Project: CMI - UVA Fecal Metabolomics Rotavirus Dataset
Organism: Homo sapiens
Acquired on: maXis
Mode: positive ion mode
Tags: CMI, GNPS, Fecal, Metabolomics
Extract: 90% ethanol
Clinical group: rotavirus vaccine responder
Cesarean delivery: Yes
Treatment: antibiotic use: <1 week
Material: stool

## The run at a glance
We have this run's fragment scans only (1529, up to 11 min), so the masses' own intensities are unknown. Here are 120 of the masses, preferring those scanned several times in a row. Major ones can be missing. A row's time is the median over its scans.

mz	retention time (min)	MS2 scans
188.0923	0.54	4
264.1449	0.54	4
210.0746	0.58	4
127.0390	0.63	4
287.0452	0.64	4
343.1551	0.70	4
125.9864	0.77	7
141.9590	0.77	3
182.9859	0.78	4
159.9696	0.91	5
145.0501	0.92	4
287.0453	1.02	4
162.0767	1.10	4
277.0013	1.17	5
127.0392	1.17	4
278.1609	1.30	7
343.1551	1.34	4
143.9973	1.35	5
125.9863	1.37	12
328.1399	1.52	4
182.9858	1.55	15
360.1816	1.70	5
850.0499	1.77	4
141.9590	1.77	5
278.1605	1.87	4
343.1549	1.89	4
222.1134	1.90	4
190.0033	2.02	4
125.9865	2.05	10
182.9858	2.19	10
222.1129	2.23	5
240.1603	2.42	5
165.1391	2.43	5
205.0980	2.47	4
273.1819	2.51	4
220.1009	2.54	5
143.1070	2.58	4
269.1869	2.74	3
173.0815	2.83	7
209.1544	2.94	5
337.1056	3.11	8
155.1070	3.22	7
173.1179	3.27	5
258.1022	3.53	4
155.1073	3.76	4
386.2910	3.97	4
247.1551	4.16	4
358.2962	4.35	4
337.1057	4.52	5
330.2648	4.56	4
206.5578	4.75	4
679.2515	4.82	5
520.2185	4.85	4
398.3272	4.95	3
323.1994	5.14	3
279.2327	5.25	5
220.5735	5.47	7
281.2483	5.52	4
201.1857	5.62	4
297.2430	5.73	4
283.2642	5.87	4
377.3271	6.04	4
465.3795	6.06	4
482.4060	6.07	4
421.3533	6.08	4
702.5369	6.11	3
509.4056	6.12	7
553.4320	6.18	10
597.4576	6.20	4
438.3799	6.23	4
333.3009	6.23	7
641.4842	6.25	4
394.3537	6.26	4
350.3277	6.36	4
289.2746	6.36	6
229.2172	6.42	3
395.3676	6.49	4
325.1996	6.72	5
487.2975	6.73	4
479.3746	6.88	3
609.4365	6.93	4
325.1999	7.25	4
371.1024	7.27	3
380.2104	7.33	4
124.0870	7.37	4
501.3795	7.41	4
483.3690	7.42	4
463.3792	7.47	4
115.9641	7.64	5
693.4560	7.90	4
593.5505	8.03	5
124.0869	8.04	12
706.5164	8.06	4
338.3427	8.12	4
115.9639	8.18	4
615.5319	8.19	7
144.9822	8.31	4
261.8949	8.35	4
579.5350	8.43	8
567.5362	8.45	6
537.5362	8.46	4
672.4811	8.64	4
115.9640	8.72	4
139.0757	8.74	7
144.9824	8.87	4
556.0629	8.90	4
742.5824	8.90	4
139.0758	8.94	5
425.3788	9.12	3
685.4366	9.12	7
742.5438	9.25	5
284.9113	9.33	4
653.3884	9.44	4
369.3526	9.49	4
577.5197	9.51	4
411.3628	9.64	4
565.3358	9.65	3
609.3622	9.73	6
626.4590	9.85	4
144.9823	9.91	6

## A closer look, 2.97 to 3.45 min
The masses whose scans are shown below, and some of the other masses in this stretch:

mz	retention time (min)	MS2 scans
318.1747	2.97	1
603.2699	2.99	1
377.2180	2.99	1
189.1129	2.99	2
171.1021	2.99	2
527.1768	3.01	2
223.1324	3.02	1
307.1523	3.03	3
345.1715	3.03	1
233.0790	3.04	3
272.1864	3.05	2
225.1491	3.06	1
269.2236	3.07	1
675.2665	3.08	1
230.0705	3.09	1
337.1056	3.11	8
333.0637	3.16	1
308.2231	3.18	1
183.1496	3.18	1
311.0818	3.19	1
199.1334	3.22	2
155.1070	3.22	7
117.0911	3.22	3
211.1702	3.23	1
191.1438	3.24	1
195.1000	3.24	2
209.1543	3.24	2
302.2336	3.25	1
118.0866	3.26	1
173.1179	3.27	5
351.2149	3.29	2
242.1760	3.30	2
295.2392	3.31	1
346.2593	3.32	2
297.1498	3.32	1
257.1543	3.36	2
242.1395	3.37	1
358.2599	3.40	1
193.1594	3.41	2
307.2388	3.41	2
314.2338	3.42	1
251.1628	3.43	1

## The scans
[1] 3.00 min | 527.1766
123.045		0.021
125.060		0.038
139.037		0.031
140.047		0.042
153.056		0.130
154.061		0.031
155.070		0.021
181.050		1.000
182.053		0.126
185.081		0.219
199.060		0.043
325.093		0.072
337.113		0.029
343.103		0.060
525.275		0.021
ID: [M+H]+ of C24H30O13; a weak lead is COc1cc(C(=O)OCC2OC(Oc3cc(OC)c(OC)c(OC)c3)C(O)C(O)C2O)cc(OC)c1O or something close to it. Likely class: Tannins.
Ranked candidates for C24H30O13 [M+H]+: COc1cc(C(=O)OCC2OC(Oc3cc(OC)c(OC)c(OC)c3)C(O)C(O)C2O)cc(OC)c1O: 0.12 | COc1cc(OC)c(OC2OC(COC(=O)c3cc(OC)c(O)c(OC)c3)C(O)C(O)C2O)c(OC)c1 (in silico): 0.04 | not listed: 0.84

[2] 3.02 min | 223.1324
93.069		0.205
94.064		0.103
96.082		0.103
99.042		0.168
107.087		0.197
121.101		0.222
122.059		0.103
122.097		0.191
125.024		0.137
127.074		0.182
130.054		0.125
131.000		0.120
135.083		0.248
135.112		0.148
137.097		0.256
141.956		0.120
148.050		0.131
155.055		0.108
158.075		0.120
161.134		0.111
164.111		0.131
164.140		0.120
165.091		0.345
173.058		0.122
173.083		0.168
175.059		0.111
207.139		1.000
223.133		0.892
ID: Best ion formula, uncertain: C13H19O3+. Possibly formed in the source.

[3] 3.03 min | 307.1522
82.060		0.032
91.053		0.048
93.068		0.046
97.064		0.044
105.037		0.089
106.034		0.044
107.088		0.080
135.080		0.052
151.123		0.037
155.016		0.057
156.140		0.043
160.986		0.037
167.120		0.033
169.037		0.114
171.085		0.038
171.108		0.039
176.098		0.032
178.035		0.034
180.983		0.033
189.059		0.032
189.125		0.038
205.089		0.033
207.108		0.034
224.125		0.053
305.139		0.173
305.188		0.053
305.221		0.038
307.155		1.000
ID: Small ions: 151.123 C9H15N2+. Formula: undetermined. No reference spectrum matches.

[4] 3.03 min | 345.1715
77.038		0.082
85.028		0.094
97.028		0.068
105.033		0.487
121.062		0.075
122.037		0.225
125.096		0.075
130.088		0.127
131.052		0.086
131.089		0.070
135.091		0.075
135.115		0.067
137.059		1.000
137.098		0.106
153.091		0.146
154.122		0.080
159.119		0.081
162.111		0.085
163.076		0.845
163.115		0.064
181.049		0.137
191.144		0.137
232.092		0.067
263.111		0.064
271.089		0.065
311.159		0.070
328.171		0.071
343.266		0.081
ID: C20H25O5+; most likely C20H24O5 as [M+H]+. No structure assigned.

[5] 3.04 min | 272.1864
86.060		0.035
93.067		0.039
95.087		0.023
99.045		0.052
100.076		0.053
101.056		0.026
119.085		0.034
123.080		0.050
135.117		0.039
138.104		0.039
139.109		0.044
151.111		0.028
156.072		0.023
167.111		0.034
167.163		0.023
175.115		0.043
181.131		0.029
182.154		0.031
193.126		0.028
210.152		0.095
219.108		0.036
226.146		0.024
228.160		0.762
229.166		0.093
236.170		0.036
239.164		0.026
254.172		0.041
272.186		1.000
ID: Best ion formula, uncertain: C14H26NO4+.

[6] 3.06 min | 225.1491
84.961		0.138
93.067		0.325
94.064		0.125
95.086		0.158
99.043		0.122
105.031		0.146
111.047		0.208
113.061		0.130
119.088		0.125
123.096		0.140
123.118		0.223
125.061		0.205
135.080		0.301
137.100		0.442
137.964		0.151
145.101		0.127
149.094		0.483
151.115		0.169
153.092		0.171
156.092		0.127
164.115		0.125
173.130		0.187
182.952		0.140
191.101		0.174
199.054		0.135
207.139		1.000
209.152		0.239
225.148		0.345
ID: Neutral losses: H2O to 207.139. Fragment formulas: 207.139 C13H19O2+, 153.092 C9H13O2+, 135.080 C9H11O+, 95.086 C7H11+. Ion formula C13H21O3+; adduct and structure open. Much of the strong signal is not assigned to this ion.

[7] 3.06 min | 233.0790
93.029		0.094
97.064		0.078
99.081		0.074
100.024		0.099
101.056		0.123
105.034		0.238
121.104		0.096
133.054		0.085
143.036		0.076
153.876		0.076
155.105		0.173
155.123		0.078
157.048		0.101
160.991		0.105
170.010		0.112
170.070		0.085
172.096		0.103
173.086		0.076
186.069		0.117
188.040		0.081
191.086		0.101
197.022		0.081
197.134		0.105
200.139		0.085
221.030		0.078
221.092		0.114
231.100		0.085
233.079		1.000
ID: Best ion formula, uncertain: C11H14NaO4+. This scan alone may not settle the call.

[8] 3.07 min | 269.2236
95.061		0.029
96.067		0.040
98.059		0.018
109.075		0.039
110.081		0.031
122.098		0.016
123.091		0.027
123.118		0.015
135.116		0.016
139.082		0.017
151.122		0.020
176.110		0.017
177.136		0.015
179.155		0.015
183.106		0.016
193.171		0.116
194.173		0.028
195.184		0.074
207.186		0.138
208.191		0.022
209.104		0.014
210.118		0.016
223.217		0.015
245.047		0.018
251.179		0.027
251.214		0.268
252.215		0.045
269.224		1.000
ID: Neutral losses: H2O to 251.214. Small ions: 123.118 C9H15+, 95.061 C5H7N2+. Formula: undetermined. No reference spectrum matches.

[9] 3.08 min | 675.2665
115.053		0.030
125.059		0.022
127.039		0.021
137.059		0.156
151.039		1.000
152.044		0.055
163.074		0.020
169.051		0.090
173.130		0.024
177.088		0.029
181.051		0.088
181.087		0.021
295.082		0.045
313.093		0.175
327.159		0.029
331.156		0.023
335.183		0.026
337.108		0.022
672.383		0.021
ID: Best ion formula, uncertain: C34H43O14+. The call may need more than this one scan.
Ranked candidates for C34H42O14 [M+H]+: COc1cc(CC(CO)C(CO)Cc2ccc(OC3OC(COC(=O)c4ccc(O)c(OC)c4)C(O)C(O)C3O)c(OC)c2)ccc1O: 0.24 | not listed: 0.76

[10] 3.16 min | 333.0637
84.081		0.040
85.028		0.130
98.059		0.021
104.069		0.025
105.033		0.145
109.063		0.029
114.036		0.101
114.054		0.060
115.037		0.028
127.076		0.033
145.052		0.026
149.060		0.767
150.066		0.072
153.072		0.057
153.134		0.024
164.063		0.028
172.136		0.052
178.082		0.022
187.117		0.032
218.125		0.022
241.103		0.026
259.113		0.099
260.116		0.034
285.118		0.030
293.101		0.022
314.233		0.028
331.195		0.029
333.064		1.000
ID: [M+Na]+ of C12H14N4O4S; best candidate, uncertain: Sulfadimethoxine, COc1cc(NS(=O)(=O)c2ccc(N)cc2)nc(OC)n1. Likely class: Benzene and substituted derivatives. This ion alone may not settle the call.

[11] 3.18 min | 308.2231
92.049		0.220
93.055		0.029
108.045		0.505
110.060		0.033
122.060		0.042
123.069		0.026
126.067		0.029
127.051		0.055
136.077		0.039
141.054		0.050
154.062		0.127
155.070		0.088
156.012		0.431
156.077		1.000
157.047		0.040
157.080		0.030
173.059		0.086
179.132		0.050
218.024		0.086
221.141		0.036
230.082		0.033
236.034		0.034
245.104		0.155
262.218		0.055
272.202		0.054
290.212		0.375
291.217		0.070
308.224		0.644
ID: Neutral losses: H2O to 290.212. C18H30NO3+; most likely C18H29NO3 as [M+H]+. No structure assigned.

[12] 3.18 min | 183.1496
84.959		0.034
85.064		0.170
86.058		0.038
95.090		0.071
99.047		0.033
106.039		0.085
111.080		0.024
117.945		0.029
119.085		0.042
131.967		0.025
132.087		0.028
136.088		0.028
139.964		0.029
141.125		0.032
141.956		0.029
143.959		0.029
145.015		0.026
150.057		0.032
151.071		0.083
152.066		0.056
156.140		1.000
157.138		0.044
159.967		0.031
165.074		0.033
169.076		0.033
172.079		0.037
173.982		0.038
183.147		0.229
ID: Ion formula C10H19N2O+; adduct and structure open. This scan alone may not settle the call. Much of the strong signal is not assigned to this ion.

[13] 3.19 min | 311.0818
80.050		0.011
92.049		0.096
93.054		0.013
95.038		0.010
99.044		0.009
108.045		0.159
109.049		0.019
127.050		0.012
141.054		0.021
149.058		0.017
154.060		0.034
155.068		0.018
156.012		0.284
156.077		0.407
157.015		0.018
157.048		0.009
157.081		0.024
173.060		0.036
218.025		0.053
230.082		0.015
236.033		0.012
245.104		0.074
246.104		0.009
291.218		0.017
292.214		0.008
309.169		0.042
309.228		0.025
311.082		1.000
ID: Comes out with scan 10, and together they fit one molecule, C12H14N4O4S, as [M+Na]+ there and [M+H]+ here. Likely Sulfadimethoxine, COc1cc(NS(=O)(=O)c2ccc(N)cc2)nc(OC)n1 (C12H14N4O4S, [M+H]+). Likely class: Benzene and substituted derivatives.
Ranked candidates for C12H14N4O4S [M+H]+: Sulfadimethoxine, COc1cc(NS(=O)(=O)c2ccc(N)cc2)nc(OC)n1: 0.78 | sulphamoprine, COc1cc(OC)nc(NS(=O)(=O)c2ccc(N)cc2)n1: 0.09 | Sulfadoxine, COc1ncnc(NS(=O)(=O)c2ccc(N)cc2)c1OC: 0.05 | not listed: 0.08

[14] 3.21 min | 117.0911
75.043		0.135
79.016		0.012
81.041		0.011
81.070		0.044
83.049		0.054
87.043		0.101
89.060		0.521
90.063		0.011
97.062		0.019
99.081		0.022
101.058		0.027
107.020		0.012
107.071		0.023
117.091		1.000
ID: Neutral losses: C2H4 to 89.060, C3H6 to 75.043. C6H13O2+; most likely C6H12O2 as [M+H]+. No structure assigned. This scan alone may not settle the call.
Ranked candidates for C6H12O2 [M+H]+: Butyl acetate, CCCCOC(C)=O: 0.40 | ethyl butanoate, CCCC(=O)OCC: 0.10 | 3-butyldioxetane, CCCCC1COO1: 0.07 | not listed: 0.43

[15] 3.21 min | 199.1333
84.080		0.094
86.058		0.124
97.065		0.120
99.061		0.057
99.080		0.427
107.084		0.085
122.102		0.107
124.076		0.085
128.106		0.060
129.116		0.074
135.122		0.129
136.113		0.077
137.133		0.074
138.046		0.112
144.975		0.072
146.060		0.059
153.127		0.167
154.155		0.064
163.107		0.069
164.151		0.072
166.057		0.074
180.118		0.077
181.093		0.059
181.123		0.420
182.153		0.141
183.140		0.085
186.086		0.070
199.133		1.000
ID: Neutral losses: H2O to 181.123, CH2O2 to 153.127. Small ions: 137.133 C10H17+, 124.076 C7H10NO+, 97.065 C6H9O+. Formula: undetermined. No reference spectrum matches.

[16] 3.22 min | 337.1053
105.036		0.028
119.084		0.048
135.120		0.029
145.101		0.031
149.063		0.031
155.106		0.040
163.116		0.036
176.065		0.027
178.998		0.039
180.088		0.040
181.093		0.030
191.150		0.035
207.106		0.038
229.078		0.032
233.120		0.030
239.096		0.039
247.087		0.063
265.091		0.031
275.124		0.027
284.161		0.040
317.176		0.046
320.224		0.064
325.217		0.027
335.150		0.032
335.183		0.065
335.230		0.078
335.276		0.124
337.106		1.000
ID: Best ion formula, uncertain: C18H18NaO5+.

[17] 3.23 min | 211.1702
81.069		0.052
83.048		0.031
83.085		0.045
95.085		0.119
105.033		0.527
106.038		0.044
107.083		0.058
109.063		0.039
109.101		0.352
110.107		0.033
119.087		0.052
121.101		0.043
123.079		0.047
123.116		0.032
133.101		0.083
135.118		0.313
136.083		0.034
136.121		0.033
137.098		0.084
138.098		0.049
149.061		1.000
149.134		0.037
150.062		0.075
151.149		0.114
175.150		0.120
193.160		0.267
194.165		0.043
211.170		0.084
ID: Neutral losses: H2O to 193.160, 2 H2O to 175.150, C2H4O2 to 151.149. Ion formula C13H23O2+; adduct and structure open. This ion alone may not settle the call.

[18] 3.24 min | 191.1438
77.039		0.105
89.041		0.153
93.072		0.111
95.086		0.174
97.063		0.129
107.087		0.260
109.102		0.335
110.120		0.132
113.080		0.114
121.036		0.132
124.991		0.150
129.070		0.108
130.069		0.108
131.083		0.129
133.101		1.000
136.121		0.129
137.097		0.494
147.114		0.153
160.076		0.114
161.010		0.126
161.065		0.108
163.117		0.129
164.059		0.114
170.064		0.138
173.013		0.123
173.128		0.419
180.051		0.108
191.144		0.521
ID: Ion formula C13H19O+; adduct and structure open.

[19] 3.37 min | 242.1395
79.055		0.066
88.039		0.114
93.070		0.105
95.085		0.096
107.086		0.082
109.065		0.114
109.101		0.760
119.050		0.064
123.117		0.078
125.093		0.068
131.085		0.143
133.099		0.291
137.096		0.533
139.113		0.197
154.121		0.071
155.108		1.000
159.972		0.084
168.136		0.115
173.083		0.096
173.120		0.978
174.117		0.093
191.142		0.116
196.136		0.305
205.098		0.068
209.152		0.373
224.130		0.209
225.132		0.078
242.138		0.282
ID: Peaks explained: 155.108 C9H15O2+, 139.113 C9H15O+, 137.096 C9H13O+, 109.101 C8H13+. Ion formula C12H20NO4+; adduct and structure open.

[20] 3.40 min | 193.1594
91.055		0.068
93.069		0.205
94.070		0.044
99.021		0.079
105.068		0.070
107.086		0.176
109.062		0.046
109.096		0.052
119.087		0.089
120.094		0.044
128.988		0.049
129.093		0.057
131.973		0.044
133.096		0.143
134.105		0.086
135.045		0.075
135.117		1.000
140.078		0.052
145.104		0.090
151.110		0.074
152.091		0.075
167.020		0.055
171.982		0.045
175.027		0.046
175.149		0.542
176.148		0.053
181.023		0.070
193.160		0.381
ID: Fragment formulas: 135.117 C10H15+, 107.086 C8H11+, 93.069 C7H9+. Ion formula C13H21O+; adduct and structure open.
Ranked candidates for C13H20O [M+H]+: beta-ionone, CC(=O)C=CC1=C(C)CCCC1(C)C: 0.21 | Ionone, CC(=O)C=CC1C(C)=CCCC1(C)C: 0.13 | pseudoionone, CC(=O)C=CC=C(C)CCC=C(C)C: 0.09 | not listed: 0.57

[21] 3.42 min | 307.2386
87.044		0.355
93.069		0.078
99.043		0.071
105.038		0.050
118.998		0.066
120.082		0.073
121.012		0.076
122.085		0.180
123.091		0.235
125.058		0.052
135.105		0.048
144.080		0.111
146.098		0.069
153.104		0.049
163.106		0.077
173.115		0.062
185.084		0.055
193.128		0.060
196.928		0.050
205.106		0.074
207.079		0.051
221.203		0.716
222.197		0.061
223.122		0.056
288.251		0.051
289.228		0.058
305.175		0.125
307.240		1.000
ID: Small ions: 120.082 C8H10N+, 87.044 C4H7O2+. Formula: undetermined. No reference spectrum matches.

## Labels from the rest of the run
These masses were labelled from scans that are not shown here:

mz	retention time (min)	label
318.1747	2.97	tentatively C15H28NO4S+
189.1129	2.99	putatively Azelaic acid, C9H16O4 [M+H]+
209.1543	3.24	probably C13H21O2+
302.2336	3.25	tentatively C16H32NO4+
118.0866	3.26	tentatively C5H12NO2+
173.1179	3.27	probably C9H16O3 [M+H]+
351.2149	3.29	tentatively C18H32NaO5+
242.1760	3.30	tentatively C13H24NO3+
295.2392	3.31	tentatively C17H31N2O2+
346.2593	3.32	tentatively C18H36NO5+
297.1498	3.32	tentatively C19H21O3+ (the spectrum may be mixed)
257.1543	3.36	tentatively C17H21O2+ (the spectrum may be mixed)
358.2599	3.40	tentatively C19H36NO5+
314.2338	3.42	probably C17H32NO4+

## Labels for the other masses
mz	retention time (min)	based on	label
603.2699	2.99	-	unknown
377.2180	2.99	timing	probably [2M+H]+ of the molecule that gives 189.1129 (putatively Azelaic acid)
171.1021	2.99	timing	probably [M+H-H2O]+ of the molecule that gives 189.1129 (putatively Azelaic acid)
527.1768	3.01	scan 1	tentatively COc1cc(C(=O)OCC2OC(Oc3cc(OC)c(OC)c(OC)c3)C(O)C(O)C2O)cc(OC)c1O or an isomer, C24H30O13 [M+H]+
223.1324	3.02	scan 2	tentatively C13H19O3+
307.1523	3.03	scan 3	unknown
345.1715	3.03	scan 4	probably C20H24O5 [M+H]+
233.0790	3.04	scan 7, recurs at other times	tentatively C11H14NaO4+ (perhaps background, or a peak's tail)
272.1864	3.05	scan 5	tentatively C14H26NO4+
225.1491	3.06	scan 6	probably C13H21O3+ (the spectrum may be mixed)
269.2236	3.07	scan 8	unknown
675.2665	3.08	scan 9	tentatively C34H43O14+
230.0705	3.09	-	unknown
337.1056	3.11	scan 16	tentatively C18H18NaO5+
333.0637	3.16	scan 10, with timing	probably [M+Na]+ of the molecule that gives 311.0818 (likely Sulfadimethoxine), often an added standard
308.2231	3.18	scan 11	probably C18H29NO3 [M+H]+
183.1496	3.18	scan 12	probably C10H19N2O+ (the spectrum may be mixed)
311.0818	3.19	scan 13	likely Sulfadimethoxine, C12H14N4O4S [M+H]+, often an added standard
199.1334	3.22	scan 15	unknown
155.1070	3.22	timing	probably [M+H-H2O]+ of the molecule that gives 173.1179 (C9H16O3)
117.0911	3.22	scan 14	probably C6H12O2 [M+H]+
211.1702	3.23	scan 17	probably C13H23O2+
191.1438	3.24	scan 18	probably C13H19O+
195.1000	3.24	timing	probably [M+Na]+ of the molecule that gives 173.1179 (C9H16O3)
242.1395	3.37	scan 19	C12H20NO4+
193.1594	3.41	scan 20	C13H21O+
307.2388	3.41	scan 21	unknown
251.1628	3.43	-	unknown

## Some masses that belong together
- At 2.99 min, 3 masses probably come from one molecule, putatively Azelaic acid (C9H16O4): 189.1129 [M+H]+, 171.1021 [M+H-H2O]+ and 377.2180 [2M+H]+.
- At 3.19 min, 2 masses probably come from one molecule, likely Sulfadimethoxine (C12H14N4O4S), often an added standard: 311.0818 [M+H]+ and 333.0637 [M+Na]+.
- At 3.27 min, 3 masses probably come from one molecule, C9H16O3: 173.1179 [M+H]+, 195.1000 [M+Na]+ and 155.1070 [M+H-H2O]+.